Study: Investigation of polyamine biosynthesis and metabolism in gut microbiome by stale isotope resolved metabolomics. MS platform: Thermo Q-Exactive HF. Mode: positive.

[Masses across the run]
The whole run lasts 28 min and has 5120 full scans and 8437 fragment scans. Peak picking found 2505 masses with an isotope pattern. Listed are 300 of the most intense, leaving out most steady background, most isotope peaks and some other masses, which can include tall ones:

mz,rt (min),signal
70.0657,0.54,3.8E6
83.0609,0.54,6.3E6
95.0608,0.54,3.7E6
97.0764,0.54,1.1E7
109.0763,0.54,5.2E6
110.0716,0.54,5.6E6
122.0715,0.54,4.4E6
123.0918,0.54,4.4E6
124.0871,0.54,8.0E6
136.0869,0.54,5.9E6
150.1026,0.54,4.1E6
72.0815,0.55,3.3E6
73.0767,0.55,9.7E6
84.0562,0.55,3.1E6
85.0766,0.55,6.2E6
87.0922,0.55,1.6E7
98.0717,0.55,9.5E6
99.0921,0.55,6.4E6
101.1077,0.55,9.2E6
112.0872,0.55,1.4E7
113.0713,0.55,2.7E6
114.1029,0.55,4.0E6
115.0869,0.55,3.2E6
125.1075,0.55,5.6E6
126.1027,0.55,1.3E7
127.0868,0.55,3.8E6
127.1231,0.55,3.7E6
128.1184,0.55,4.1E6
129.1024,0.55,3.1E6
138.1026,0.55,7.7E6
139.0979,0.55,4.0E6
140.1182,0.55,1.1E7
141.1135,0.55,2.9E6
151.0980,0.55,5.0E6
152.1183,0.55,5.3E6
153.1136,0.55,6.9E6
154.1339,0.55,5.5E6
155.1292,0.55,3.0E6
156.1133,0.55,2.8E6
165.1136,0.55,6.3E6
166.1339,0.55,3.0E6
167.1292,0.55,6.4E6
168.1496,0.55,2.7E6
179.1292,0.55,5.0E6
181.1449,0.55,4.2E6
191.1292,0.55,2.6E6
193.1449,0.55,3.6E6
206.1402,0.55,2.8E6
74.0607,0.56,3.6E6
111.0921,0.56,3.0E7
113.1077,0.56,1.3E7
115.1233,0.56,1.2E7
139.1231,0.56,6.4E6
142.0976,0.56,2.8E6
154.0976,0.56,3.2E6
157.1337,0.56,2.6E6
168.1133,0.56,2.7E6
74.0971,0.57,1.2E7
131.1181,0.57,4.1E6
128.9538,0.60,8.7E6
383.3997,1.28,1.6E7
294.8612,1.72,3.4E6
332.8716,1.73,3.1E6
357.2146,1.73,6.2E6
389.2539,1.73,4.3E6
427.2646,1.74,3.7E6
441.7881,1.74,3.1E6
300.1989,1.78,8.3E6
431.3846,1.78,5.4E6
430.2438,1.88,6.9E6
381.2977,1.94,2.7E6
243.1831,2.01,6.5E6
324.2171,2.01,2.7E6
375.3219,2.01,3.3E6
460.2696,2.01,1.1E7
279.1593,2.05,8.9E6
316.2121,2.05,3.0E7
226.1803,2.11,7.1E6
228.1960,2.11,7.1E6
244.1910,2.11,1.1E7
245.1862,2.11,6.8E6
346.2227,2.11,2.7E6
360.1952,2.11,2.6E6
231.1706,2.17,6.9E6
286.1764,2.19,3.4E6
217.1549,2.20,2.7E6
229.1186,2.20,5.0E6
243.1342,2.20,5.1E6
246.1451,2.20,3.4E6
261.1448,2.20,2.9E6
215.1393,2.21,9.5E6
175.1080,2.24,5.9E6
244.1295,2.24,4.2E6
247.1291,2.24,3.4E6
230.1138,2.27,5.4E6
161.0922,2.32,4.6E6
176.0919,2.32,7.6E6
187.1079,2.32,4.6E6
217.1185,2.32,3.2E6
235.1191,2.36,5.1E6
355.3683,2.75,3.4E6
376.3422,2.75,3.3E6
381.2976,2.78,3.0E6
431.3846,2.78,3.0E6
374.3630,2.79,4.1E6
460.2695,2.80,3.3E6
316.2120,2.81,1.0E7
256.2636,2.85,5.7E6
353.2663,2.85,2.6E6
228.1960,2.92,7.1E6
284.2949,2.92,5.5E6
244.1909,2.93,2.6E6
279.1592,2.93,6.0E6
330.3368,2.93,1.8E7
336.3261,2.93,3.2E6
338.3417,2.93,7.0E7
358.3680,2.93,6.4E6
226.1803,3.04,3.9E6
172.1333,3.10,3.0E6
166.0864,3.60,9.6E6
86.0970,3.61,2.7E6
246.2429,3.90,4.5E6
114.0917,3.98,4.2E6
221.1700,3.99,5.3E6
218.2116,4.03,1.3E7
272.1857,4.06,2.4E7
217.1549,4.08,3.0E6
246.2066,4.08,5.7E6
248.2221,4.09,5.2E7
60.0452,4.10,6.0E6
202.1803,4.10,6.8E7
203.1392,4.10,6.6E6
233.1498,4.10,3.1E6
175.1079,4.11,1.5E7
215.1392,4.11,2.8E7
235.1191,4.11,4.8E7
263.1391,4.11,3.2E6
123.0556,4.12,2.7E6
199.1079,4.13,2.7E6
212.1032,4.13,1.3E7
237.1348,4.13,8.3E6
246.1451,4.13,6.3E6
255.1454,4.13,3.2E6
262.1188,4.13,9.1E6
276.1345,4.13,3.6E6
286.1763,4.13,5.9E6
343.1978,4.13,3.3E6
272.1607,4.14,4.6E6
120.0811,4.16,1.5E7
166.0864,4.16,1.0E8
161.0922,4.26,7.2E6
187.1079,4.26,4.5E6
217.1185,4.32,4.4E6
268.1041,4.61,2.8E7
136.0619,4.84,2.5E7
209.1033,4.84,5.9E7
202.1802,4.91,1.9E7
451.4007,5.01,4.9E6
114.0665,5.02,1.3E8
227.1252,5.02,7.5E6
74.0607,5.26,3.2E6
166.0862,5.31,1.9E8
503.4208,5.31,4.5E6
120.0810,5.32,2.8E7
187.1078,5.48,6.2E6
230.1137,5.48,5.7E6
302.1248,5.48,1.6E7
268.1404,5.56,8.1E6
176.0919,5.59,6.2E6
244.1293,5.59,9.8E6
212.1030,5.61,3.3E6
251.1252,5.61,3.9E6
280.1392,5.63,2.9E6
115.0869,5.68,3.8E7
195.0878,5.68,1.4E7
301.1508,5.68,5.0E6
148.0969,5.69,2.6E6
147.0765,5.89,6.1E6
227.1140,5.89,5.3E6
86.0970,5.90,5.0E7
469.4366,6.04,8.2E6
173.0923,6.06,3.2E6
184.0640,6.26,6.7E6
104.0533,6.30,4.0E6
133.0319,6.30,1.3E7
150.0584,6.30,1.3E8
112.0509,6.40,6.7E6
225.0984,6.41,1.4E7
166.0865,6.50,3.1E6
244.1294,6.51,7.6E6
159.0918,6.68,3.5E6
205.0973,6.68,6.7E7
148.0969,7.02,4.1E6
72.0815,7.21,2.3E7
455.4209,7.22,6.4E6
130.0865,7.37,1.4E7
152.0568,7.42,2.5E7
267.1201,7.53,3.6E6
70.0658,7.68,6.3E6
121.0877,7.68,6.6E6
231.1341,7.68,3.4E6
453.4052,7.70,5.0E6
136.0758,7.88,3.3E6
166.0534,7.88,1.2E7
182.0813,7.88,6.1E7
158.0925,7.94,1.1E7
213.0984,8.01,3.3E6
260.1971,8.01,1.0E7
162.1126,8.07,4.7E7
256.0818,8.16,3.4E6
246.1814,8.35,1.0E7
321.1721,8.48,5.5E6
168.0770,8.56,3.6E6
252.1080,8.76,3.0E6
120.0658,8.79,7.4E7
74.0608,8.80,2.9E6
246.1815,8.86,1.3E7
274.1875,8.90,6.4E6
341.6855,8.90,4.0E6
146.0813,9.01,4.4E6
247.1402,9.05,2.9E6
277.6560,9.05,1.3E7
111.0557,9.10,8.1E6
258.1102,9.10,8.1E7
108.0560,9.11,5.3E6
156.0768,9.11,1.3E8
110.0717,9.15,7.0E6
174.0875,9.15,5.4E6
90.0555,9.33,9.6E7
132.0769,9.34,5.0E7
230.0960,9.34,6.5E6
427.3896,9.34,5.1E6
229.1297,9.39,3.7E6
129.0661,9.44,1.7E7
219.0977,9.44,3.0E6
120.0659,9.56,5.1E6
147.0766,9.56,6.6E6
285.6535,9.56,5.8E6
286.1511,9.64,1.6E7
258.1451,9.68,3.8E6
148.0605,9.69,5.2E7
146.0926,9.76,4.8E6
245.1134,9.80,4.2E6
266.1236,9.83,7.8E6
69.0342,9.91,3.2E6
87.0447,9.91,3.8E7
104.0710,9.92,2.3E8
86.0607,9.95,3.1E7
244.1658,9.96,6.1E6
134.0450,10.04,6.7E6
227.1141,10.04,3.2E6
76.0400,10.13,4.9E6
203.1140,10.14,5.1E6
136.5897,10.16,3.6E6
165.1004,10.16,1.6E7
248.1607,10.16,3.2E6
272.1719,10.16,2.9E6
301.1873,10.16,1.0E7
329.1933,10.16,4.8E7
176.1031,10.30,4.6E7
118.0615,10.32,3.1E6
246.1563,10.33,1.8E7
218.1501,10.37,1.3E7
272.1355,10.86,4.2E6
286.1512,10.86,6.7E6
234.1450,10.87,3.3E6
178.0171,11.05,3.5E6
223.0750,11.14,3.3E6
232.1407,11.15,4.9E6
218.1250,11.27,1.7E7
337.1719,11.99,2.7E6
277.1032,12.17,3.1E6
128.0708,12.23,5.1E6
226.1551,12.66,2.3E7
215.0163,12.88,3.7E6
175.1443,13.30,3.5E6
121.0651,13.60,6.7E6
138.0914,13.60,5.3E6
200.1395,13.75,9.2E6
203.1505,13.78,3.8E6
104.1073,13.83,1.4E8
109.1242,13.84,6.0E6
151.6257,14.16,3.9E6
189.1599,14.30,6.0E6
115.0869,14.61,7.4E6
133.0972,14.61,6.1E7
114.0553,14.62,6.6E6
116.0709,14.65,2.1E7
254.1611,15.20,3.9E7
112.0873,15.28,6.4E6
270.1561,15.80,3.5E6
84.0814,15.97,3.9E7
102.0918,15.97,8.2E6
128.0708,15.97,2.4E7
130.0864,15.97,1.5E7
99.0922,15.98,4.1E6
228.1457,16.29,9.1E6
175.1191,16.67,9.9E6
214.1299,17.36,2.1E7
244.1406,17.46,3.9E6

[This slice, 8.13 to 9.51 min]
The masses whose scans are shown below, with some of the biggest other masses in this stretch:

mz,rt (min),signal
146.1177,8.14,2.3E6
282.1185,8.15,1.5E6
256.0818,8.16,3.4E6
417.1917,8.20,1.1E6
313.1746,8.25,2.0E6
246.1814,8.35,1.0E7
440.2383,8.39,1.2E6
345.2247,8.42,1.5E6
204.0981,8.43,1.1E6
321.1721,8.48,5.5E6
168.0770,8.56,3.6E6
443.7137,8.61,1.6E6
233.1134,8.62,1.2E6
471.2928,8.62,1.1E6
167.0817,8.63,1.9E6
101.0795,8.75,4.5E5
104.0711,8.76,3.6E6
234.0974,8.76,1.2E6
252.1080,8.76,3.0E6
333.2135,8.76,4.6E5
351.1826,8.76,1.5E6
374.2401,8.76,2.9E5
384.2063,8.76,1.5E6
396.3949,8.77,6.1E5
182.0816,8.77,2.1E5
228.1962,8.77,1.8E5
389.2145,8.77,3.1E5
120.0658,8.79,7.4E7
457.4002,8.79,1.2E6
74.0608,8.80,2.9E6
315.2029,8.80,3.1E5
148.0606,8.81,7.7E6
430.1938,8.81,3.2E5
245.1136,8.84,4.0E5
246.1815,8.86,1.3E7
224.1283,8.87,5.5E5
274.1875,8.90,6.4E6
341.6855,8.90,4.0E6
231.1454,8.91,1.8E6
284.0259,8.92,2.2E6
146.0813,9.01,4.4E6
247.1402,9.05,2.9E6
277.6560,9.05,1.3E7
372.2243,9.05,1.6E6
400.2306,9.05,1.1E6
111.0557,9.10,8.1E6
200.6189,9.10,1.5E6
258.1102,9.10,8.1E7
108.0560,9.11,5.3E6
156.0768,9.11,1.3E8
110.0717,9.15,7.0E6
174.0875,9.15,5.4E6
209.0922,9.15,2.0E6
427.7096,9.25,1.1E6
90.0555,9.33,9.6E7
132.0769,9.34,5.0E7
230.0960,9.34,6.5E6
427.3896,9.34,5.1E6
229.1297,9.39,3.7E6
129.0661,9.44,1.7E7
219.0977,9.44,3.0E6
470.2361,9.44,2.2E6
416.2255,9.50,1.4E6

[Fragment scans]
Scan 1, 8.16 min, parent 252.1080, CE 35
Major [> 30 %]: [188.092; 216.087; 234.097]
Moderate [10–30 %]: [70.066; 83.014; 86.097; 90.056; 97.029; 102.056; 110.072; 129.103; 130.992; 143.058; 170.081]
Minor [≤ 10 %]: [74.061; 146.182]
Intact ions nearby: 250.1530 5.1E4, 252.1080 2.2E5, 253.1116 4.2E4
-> Ion C9H18NO7+, likely [M+H]+ of C9H17NO7; structure open.
Peak formulas, by exact mass:
- 70.066: C4H8N+
- 74.061: C3H8NO+
- 83.014: C4H3O2+
- 86.097: C5H12N+
- 90.056: C3H8NO2+
- 97.029: C5H5O2+
- 102.056: C4H8NO2+
- 170.081: C8H12NO3+
- 188.092: C8H14NO4+
- 216.087: C9H14NO5+
- 234.097: C9H16NO6+

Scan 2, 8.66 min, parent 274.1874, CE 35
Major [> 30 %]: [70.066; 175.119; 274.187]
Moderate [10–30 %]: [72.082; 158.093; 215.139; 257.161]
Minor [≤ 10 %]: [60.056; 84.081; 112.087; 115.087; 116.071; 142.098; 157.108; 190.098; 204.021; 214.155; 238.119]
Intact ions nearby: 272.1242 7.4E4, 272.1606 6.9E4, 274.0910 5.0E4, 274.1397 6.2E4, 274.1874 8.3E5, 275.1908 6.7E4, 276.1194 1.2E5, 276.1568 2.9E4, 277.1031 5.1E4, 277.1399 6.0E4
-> Ion C11H24N5O3+, likely [M+H]+ of C11H23N5O3; structure open. Class: Carboxylic acids and derivatives.
Peak formulas, by exact mass:
- 70.066: C4H8N+
- 72.082: C4H10N+
- 84.081: C5H10N+
- 112.087: C5H10N3+
- 115.087: C5H11N2O+
- 116.071: C5H10NO2+
- 142.098: C6H12N3O+
- 157.108: C6H13N4O+
- 158.093: C6H12N3O2+
- 175.119: C6H15N4O2+
- 214.155: C10H20N3O2+
- 215.139: C10H19N2O3+
- 257.161: C11H21N4O3+
- 274.187: C11H24N5O3+ precursor
Structure candidates for C11H23N5O3 [M+H]+, most likely first:
- Arg-Val, CC(C)C(NC(=O)C(N)CCCNC(=N)N)C(=O)O (6%)
- Valylarginine, CC(C)C(N)C(=O)NC(CCCNC(=N)N)C(=O)O (4%)
- none of these (90%)

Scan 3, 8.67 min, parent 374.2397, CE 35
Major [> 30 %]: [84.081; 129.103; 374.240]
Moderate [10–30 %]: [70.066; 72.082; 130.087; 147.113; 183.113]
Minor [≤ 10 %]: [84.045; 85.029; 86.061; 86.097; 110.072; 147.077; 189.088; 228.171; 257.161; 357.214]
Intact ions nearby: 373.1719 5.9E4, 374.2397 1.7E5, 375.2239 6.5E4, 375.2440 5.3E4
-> Ion C16H32N5O5+, likely [M+H]+ of C16H31N5O5; structure open.
Peak formulas, by exact mass:
- 70.066: C4H8N+
- 72.082: C4H10N+
- 84.045: C4H6NO+
- 84.081: C5H10N+
- 85.029: C4H5O2+
- 86.061: C4H8NO+
- 86.097: C5H12N+
- 110.072: C5H8N3+
- 129.103: C6H13N2O+
- 130.087: C6H12NO2+
- 147.077: C5H11N2O3+
- 147.113: C6H15N2O2+
- 183.113: C9H15N2O2+
- 189.088: C7H13N2O4+
- 228.171: C11H22N3O2+
- 257.161: C11H21N4O3+
- 357.214: C16H29N4O5+
- 374.240: C16H32N5O5+ precursor

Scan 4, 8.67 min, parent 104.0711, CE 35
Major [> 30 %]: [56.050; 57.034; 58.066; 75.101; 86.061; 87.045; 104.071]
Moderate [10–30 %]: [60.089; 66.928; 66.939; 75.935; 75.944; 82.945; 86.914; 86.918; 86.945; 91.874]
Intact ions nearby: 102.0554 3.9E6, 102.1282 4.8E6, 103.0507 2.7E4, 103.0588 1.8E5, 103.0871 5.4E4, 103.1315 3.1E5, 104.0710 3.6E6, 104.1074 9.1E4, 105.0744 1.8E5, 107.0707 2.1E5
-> The ion is C4H10NO2+.
Peak formulas, by exact mass:
- 56.050: C3H6N+
- 57.034: C3H5O+
- 58.066: C3H8N+
- 86.061: C4H8NO+
- 87.045: C4H7O2+
- 104.071: C4H10NO2+ precursor

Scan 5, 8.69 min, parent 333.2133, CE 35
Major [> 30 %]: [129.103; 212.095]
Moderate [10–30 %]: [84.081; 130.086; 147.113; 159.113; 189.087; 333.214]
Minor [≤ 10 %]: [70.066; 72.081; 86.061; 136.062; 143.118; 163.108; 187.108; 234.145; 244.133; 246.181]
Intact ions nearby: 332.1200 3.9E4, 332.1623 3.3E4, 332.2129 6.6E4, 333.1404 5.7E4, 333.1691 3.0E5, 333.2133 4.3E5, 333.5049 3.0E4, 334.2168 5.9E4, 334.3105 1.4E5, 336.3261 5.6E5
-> Ion C14H29N4O5+, likely [M+H]+ of C14H28N4O5; structure open. Class: Polypeptides.
Peak formulas, by exact mass:
- 70.066: C4H8N+
- 72.081: C4H10N+
- 84.081: C5H10N+
- 86.061: C4H8NO+
- 129.103: C6H13N2O+
- 130.086: C6H12NO2+
- 147.113: C6H15N2O2+
- 159.113: C7H15N2O2+
- 187.108: C8H15N2O3+
- 189.087: C7H13N2O4+
- 234.145: C9H20N3O4+
- 333.214: C14H29N4O5+ precursor

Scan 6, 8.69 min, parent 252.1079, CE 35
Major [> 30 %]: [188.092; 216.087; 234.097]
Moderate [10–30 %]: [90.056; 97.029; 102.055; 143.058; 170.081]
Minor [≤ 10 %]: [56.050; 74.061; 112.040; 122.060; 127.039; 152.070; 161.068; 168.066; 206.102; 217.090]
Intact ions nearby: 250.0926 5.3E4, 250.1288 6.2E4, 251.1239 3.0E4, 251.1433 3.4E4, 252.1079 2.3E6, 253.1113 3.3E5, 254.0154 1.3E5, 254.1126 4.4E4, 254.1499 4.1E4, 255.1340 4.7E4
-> Ion C9H18NO7+, likely [M+H]+ of C9H17NO7; structure open. Class: Carboxylic acids and derivatives.
Peak formulas, by exact mass:
- 74.061: C3H8NO+
- 90.056: C3H8NO2+
- 97.029: C5H5O2+
- 102.055: C4H8NO2+
- 112.040: C5H6NO2+
- 127.039: C6H7O3+
- 168.066: C8H10NO3+
- 170.081: C8H12NO3+
- 188.092: C8H14NO4+
- 206.102: C8H16NO5+
- 216.087: C9H14NO5+
- 234.097: C9H16NO6+
Structure candidates for C9H17NO7 [M+H]+, most likely first:
- N-(1-Deoxy-1-fructosyl)alanine, CC(NCC1(O)OC(CO)C(O)C1O)C(=O)O (17%)
- N-(1-deoxy-fructopyranos-1-yl)-alanine betaine, CC(NCC1(O)OCC(O)C(O)C1O)C(=O)O (11%)
- CC(NCC(=O)C(O)C(O)C(O)CO)C(=O)O (6%)
- CC(NC(C=O)C(O)C(O)C(O)CO)C(=O)O (4%)
- CC(NC1(CO)OCC(O)C(O)C1O)C(=O)O (4%)
- none of these (58%)

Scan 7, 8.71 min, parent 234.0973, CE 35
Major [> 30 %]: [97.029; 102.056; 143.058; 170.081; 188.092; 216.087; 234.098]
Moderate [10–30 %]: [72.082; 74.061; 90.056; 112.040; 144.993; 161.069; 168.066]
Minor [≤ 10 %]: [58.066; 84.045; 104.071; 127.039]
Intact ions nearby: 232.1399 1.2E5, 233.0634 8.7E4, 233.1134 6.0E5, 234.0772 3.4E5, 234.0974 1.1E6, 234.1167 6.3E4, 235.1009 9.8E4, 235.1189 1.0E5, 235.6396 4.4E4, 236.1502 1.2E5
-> This mass peaks at the same time as that of scan 1, and the two masses fit one molecule, C9H17NO7, as [M+H]+ there and [M+H-H2O]+ here. So this ion is probably C9H16NO6+.
Peak formulas, by exact mass:
- 58.066: C3H8N+
- 72.082: C4H10N+
- 74.061: C3H8NO+
- 84.045: C4H6NO+
- 90.056: C3H8NO2+
- 97.029: C5H5O2+
- 102.056: C4H8NO2+
- 104.071: C4H10NO2+
- 112.040: C5H6NO2+
- 127.039: C6H7O3+
- 168.066: C8H10NO3+
- 170.081: C8H12NO3+
- 188.092: C8H14NO4+
- 216.087: C9H14NO5+
- 234.098: C9H16NO6+ precursor

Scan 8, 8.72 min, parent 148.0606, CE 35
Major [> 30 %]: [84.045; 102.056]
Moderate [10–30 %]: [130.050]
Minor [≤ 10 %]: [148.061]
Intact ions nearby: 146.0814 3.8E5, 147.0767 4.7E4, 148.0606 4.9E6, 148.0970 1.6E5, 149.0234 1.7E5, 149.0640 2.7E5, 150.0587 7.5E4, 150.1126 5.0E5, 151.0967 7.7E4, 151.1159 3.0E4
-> The ion is C5H10NO4+. Class: Carboxylic acids and derivatives.
Peak formulas, by exact mass:
- 84.045: C4H6NO+
- 102.056: C4H8NO2+
- 130.050: C5H8NO3+
- 148.061: C5H10NO4+ precursor

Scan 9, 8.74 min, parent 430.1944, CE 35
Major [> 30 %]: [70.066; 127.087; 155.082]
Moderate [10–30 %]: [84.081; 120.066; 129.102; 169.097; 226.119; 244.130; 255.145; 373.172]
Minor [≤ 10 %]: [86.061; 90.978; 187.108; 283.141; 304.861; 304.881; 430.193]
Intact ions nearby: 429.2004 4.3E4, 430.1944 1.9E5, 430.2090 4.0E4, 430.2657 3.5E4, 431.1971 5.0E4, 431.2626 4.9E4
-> Ion C17H28N5O8+, likely [M+H]+ of C17H27N5O8; structure open. Class: Polypeptides.
Peak formulas, by exact mass:
- 70.066: C4H8N+
- 84.081: C5H10N+
- 86.061: C4H8NO+
- 120.066: C4H10NO3+
- 127.087: C6H11N2O+
- 129.102: C6H13N2O+
- 155.082: C7H11N2O2+
- 169.097: C8H13N2O2+
- 187.108: C8H15N2O3+
- 226.119: C10H16N3O3+
- 244.130: C10H18N3O4+
- 430.193: C17H28N5O8+ precursor
Structure candidates for C17H27N5O8 [M+H]+, most likely first:
- CC(NC(=O)C1CCCN1C(=O)CN)C(=O)NCC(=O)NC(CCC(=O)O)C(=O)O (in silico) (22%)
- none of these (78%)

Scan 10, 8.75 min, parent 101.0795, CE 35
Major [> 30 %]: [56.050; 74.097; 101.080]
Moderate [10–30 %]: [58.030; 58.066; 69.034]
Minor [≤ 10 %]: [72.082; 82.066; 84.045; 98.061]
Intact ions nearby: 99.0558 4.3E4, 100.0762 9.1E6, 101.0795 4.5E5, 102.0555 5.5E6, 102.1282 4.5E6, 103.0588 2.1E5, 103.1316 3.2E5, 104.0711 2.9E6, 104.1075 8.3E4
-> Unassigned.

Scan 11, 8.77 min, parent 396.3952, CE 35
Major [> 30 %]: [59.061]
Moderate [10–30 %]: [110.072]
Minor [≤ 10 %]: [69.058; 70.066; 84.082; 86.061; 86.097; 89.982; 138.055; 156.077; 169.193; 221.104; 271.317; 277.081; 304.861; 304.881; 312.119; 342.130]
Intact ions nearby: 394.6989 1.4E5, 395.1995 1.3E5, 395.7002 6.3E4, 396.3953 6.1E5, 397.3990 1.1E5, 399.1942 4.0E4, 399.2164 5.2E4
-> Low-mass fragments fit 156.077 C6H10N3O2+, 138.055 C7H8NO2+, 110.072 C5H8N3+, 84.082 C5H10N+, 70.066 C4H8N+.

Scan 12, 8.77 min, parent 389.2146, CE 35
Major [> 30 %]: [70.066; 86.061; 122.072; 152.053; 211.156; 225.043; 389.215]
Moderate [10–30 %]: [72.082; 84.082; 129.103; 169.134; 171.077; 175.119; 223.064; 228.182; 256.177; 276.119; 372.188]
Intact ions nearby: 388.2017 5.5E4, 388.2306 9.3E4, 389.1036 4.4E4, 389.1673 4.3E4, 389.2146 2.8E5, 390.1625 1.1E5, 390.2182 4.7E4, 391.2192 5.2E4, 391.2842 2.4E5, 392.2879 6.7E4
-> Neutral losses: NH3 to 372.188. Low-mass fragments fit 171.077 C7H11N2O3+, 169.134 C9H17N2O+, 129.103 C6H13N2O+, 122.072 C6H8N3+, 86.061 C4H8NO+, 84.082 C5H10N+, 72.082 C4H10N+, 70.066 C4H8N+. Often a marker: 84.082 (lysine or pipecolate immonium), 70.066 (proline immonium); isomers are possible.

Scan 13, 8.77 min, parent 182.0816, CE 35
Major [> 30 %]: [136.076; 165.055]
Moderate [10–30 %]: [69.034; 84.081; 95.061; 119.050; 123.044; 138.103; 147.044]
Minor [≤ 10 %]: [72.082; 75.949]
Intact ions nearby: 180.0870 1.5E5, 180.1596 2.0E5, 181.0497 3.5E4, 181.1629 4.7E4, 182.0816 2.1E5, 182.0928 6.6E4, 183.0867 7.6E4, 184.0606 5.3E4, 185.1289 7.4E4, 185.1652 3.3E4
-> Formula C9H11NO3, ion [M+H]+. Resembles Tyrosine (NC(Cc1ccc(O)cc1)C(=O)O) but not peak for peak; possibly an isomer.
Peak formulas, by exact mass:
- 119.050: C8H7O+
- 123.044: C7H7O2+
- 136.076: C8H10NO+
- 147.044: C9H7O2+
- 165.055: C9H9O3+

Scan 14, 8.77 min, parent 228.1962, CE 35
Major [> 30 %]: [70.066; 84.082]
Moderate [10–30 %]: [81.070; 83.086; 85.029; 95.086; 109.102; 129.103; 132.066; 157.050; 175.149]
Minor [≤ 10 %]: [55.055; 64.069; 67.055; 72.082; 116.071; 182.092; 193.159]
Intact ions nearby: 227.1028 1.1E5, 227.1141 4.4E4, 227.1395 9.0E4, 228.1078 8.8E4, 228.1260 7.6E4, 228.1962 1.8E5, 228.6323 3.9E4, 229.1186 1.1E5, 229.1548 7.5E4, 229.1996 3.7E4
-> The ion is C13H26NO2+.
Peak formulas, by exact mass:
- 55.055: C4H7+
- 67.055: C5H7+
- 70.066: C4H8N+
- 72.082: C4H10N+
- 81.070: C6H9+
- 83.086: C6H11+
- 84.082: C5H10N+
- 85.029: C4H5O2+
- 95.086: C7H11+
- 109.102: C8H13+
- 116.071: C5H10NO2+
- 175.149: C13H19+
- 193.159: C13H21O+

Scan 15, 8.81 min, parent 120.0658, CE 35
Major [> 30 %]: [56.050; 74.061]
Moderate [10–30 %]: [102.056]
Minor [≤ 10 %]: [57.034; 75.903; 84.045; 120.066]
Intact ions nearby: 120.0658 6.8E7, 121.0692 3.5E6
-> The ion is C4H10NO3+. Class: Carboxylic acids and derivatives.
Peak formulas, by exact mass:
- 56.050: C3H6N+
- 74.061: C3H8NO+
- 84.045: C4H6NO+
- 102.056: C4H8NO2+
- 120.066: C4H10NO3+ precursor

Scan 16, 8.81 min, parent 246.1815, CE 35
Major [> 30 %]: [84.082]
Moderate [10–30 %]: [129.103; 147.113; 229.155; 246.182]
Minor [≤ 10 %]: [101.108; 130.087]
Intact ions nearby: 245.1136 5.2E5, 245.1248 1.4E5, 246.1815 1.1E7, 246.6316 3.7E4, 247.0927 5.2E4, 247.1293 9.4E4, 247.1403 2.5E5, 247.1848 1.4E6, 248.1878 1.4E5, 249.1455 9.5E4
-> Ion C11H24N3O3+, likely [M+H]+ of C11H23N3O3; structure open. Class: Carboxylic acids and derivatives.
Peak formulas, by exact mass:
- 84.082: C5H10N+
- 101.108: C5H13N2+
- 129.103: C6H13N2O+
- 130.087: C6H12NO2+
- 147.113: C6H15N2O2+
- 229.155: C11H21N2O3+
- 246.182: C11H24N3O3+ precursor

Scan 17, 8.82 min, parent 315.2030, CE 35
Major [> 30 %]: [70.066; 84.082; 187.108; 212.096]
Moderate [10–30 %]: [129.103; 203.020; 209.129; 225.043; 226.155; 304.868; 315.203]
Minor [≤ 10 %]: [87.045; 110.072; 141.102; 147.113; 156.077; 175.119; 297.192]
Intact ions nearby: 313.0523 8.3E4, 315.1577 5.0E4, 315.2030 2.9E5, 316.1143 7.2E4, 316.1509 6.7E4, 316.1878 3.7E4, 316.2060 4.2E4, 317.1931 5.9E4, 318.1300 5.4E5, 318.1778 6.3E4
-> Ion C14H27N4O4+, likely [M+H]+ of C14H26N4O4; structure open.
Peak formulas, by exact mass:
- 70.066: C4H8N+
- 84.082: C5H10N+
- 87.045: C4H7O2+
- 110.072: C5H8N3+
- 129.103: C6H13N2O+
- 141.102: C7H13N2O+
- 147.113: C6H15N2O2+
- 156.077: C6H10N3O2+
- 175.119: C6H15N4O2+
- 187.108: C8H15N2O3+
- 209.129: C11H17N2O2+
- 226.155: C11H20N3O2+
- 315.203: C14H27N4O4+ precursor
Structure candidates for C14H26N4O4 [M+H]+, most likely first:
- Lys-Pro-Ala, CC(NC(=O)C1CCCN1C(=O)C(N)CCCCN)C(=O)O (22%)
- none of these (78%)

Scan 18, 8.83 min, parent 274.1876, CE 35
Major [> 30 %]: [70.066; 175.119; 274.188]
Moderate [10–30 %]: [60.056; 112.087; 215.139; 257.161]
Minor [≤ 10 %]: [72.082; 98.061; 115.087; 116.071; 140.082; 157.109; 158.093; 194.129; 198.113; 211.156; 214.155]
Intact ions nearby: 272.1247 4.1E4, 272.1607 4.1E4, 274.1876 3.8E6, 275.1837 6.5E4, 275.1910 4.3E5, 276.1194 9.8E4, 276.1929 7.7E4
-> The ion is C11H24N5O3+. Class: Carboxylic acids and derivatives.
Peak formulas, by exact mass:
- 70.066: C4H8N+
- 72.082: C4H10N+
- 98.061: C5H8NO+
- 112.087: C5H10N3+
- 115.087: C5H11N2O+
- 116.071: C5H10NO2+
- 140.082: C6H10N3O+
- 157.109: C6H13N4O+
- 158.093: C6H12N3O2+
- 175.119: C6H15N4O2+
- 194.129: C10H16N3O+
- 211.156: C10H19N4O+
- 214.155: C10H20N3O2+
- 215.139: C10H19N2O3+
- 257.161: C11H21N4O3+
- 274.188: C11H24N5O3+ precursor

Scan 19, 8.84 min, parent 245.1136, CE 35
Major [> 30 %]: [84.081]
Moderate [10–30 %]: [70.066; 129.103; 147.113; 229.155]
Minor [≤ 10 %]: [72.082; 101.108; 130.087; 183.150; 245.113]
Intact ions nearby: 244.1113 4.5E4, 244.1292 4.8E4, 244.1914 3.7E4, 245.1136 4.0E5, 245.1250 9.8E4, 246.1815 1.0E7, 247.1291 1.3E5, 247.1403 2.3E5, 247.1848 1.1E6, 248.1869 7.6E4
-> Ion C10H17N2O5+, likely [M+H]+ of C10H16N2O5; structure open. Class: Carboxylic acids and derivatives.
Peak formulas, by exact mass:
- 70.066: C4H8N+
- 84.081: C5H10N+
- 101.108: C5H13N2+
- 129.103: C6H13N2O+
- 130.087: C6H12NO2+
- 147.113: C6H15N2O2+
- 245.113: C10H17N2O5+ precursor
Structure candidates for C10H16N2O5 [M+H]+, most likely first:
- Prolylglutamic acid, O=C(O)CCC(NC(=O)C1CCCN1)C(=O)O (6%)
- 6-amino-2-[[(Z)-3-carboxyprop-2-enoyl]amino]hexanoic acid, NCCCCC(NC(=O)C=CC(=O)O)C(=O)O (4%)
- none of these (90%)

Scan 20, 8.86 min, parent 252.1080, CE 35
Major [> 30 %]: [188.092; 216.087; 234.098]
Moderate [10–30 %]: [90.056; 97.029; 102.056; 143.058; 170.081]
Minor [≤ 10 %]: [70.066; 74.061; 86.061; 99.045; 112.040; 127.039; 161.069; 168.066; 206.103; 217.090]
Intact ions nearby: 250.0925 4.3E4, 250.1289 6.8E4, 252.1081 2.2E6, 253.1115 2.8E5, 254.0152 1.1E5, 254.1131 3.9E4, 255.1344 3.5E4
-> Ion C9H18NO7+, likely [M+H]+ of C9H17NO7; structure open. Class: Carboxylic acids and derivatives.
Peak formulas, by exact mass:
- 74.061: C3H8NO+
- 90.056: C3H8NO2+
- 97.029: C5H5O2+
- 102.056: C4H8NO2+
- 127.039: C6H7O3+
- 168.066: C8H10NO3+
- 170.081: C8H12NO3+
- 188.092: C8H14NO4+
- 206.103: C8H16NO5+
- 216.087: C9H14NO5+
- 234.098: C9H16NO6+
Structure candidates for C9H17NO7 [M+H]+, most likely first:
- N-(1-Deoxy-1-fructosyl)alanine, CC(NCC1(O)OC(CO)C(O)C1O)C(=O)O (17%)
- N-(1-deoxy-fructopyranos-1-yl)-alanine betaine, CC(NCC1(O)OCC(O)C(O)C1O)C(=O)O (11%)
- CC(NCC(=O)C(O)C(O)C(O)CO)C(=O)O (6%)
- CC(NC(C=O)C(O)C(O)C(O)CO)C(=O)O (4%)
- CC(NC1(CO)OCC(O)C(O)C1O)C(=O)O (4%)
- none of these (58%)

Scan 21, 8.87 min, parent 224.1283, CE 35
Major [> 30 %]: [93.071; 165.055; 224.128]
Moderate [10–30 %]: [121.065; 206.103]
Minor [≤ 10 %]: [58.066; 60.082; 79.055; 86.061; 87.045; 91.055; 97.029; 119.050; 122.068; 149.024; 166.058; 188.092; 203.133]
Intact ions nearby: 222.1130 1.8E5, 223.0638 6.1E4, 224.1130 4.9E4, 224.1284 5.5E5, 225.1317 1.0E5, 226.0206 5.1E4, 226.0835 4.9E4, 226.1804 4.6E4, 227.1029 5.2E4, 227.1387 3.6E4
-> The ion is C12H18NO3+.
Peak formulas, by exact mass:
- 58.066: C3H8N+
- 60.082: C3H10N+
- 79.055: C6H7+
- 86.061: C4H8NO+
- 87.045: C4H7O2+
- 91.055: C7H7+
- 93.071: C7H9+
- 97.029: C5H5O2+
- 119.050: C8H7O+
- 121.065: C8H9O+
- 165.055: C9H9O3+
- 224.128: C12H18NO3+ precursor

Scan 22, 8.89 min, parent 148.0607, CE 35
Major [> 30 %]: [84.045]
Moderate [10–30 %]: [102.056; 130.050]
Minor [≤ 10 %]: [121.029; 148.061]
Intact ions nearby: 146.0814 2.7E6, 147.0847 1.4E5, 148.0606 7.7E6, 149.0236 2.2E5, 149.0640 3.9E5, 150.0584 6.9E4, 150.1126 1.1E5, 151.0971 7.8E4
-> The ion is C5H10NO4+. Class: Carboxylic acids and derivatives.
Peak formulas, by exact mass:
- 84.045: C4H6NO+
- 102.056: C4H8NO2+
- 130.050: C5H8NO3+
- 148.061: C5H10NO4+ precursor

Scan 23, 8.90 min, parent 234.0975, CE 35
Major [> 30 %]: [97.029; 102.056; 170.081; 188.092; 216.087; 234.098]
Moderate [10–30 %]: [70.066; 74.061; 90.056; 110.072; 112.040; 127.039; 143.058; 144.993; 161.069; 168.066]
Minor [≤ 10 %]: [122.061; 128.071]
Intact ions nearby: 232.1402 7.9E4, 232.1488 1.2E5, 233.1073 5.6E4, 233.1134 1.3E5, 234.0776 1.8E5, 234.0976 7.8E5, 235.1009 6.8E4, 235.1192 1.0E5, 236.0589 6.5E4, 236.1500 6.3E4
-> This mass peaks at the same time as that of scan 1, and together they fit one molecule, C9H17NO7, as [M+H]+ there and [M+H-H2O]+ here. So this ion is probably C9H16NO6+.
Peak formulas, by exact mass:
- 70.066: C4H8N+
- 74.061: C3H8NO+
- 90.056: C3H8NO2+
- 97.029: C5H5O2+
- 102.056: C4H8NO2+
- 112.040: C5H6NO2+
- 122.061: C7H8NO+
- 127.039: C6H7O3+
- 128.071: C6H10NO2+
- 168.066: C8H10NO3+
- 170.081: C8H12NO3+
- 188.092: C8H14NO4+
- 216.087: C9H14NO5+
- 234.098: C9H16NO6+ precursor

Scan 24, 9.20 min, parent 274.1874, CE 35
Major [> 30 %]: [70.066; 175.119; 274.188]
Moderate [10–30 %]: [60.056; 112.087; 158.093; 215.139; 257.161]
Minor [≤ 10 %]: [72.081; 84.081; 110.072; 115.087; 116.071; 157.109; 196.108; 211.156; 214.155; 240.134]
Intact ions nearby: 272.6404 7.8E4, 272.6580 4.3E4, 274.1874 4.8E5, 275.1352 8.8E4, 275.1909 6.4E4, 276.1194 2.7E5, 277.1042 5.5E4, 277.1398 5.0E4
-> Ion C11H24N5O3+, likely [M+H]+ of C11H23N5O3; structure open.
Peak formulas, by exact mass:
- 70.066: C4H8N+
- 72.081: C4H10N+
- 84.081: C5H10N+
- 110.072: C5H8N3+
- 112.087: C5H10N3+
- 115.087: C5H11N2O+
- 116.071: C5H10NO2+
- 157.109: C6H13N4O+
- 158.093: C6H12N3O2+
- 175.119: C6H15N4O2+
- 196.108: C9H14N3O2+
- 211.156: C10H19N4O+
- 214.155: C10H20N3O2+
- 215.139: C10H19N2O3+
- 257.161: C11H21N4O3+
- 274.188: C11H24N5O3+ precursor
Structure candidates for C11H23N5O3 [M+H]+, most likely first:
- Arg-Val, CC(C)C(NC(=O)C(N)CCCNC(=N)N)C(=O)O (20%)
- none of these (80%)

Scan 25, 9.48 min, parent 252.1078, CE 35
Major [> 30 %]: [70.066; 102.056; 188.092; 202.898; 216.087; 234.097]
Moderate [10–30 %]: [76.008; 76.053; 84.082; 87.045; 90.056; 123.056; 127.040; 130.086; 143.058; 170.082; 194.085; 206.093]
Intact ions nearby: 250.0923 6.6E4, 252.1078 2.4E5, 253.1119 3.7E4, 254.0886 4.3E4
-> Tentative composition C9H18NO7+.
Peak formulas, by exact mass:
- 70.066: C4H8N+
- 84.082: C5H10N+
- 87.045: C4H7O2+
- 90.056: C3H8NO2+
- 102.056: C4H8NO2+
- 127.040: C6H7O3+
- 130.086: C6H12NO2+
- 170.082: C8H12NO3+
- 188.092: C8H14NO4+
- 216.087: C9H14NO5+
- 234.097: C9H16NO6+
Structure candidates for C9H17NO7 [M+H]+, most likely first:
- N-(1-deoxy-fructopyranos-1-yl)-alanine betaine, CC(NCC1(O)OCC(O)C(O)C1O)C(=O)O (35%)
- N-(1-Deoxy-1-fructosyl)alanine, CC(NCC1(O)OC(CO)C(O)C1O)C(=O)O (10%)
- O=C(NCCO)C1OC(CO)C(O)C(O)C1O (5%)
- none of these (50%)

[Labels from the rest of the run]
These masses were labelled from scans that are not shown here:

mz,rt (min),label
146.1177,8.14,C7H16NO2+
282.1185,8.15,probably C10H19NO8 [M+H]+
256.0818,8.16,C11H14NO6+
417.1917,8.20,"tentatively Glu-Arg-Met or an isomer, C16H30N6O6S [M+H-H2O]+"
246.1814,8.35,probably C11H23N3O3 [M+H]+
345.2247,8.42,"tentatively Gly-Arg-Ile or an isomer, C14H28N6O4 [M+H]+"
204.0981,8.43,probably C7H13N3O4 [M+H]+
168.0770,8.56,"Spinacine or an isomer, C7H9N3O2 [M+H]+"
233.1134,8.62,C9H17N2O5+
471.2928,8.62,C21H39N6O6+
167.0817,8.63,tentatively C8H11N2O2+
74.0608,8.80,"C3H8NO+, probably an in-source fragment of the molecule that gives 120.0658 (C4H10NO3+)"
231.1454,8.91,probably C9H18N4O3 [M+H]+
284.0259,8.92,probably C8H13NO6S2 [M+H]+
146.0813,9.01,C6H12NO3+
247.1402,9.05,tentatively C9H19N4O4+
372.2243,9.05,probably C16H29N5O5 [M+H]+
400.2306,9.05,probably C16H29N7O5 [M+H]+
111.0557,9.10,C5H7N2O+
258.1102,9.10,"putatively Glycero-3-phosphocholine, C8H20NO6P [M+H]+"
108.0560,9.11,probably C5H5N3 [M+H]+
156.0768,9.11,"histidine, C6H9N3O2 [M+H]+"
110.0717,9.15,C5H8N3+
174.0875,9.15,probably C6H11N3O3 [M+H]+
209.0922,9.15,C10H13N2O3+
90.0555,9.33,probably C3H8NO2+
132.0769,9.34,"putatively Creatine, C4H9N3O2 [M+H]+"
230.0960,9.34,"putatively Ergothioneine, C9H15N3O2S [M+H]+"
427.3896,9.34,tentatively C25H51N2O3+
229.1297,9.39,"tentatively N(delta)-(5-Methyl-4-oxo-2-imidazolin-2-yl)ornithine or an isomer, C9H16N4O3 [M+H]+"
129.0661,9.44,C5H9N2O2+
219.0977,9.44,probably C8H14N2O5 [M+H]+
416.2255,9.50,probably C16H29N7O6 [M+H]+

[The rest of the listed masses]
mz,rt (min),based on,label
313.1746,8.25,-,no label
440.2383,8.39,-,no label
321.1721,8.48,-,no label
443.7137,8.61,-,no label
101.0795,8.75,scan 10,no label
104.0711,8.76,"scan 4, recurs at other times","C4H10NO2+ (perhaps background, or a peak's tail)"
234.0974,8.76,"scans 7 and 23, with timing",probably [M+H-H2O]+ of the molecule that gives 252.1080 (C9H17NO7)
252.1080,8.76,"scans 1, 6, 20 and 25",probably C9H17NO7 [M+H]+
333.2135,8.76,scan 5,probably C14H28N4O5 [M+H]+
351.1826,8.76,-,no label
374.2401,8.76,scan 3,probably C16H31N5O5 [M+H]+
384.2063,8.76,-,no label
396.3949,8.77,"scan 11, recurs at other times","no label (perhaps background, or a peak's tail)"
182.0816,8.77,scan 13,"tentatively Tyrosine or an isomer, C9H11NO3 [M+H]+"
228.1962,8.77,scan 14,C13H26NO2+
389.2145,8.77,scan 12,no label
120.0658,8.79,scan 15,C4H10NO3+
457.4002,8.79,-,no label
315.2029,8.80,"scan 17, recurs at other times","probably C14H26N4O4 [M+H]+ (perhaps background, or a peak's tail)"
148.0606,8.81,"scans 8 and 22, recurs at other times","C5H10NO4+ (perhaps background, or a peak's tail)"
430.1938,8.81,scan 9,probably C17H27N5O8 [M+H]+
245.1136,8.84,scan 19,probably C10H16N2O5 [M+H]+
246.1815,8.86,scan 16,probably C11H23N3O3 [M+H]+
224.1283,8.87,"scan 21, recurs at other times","C12H18NO3+ (perhaps background, or a peak's tail)"
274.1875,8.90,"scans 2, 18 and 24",probably C11H23N5O3 [M+H]+
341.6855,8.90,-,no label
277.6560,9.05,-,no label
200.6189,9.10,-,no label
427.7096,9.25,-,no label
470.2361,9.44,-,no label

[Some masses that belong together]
- At 8.76 min, 2 masses probably come from one molecule, C9H17NO7: 252.1080 [M+H]+ and 234.0974 [M+H-H2O]+.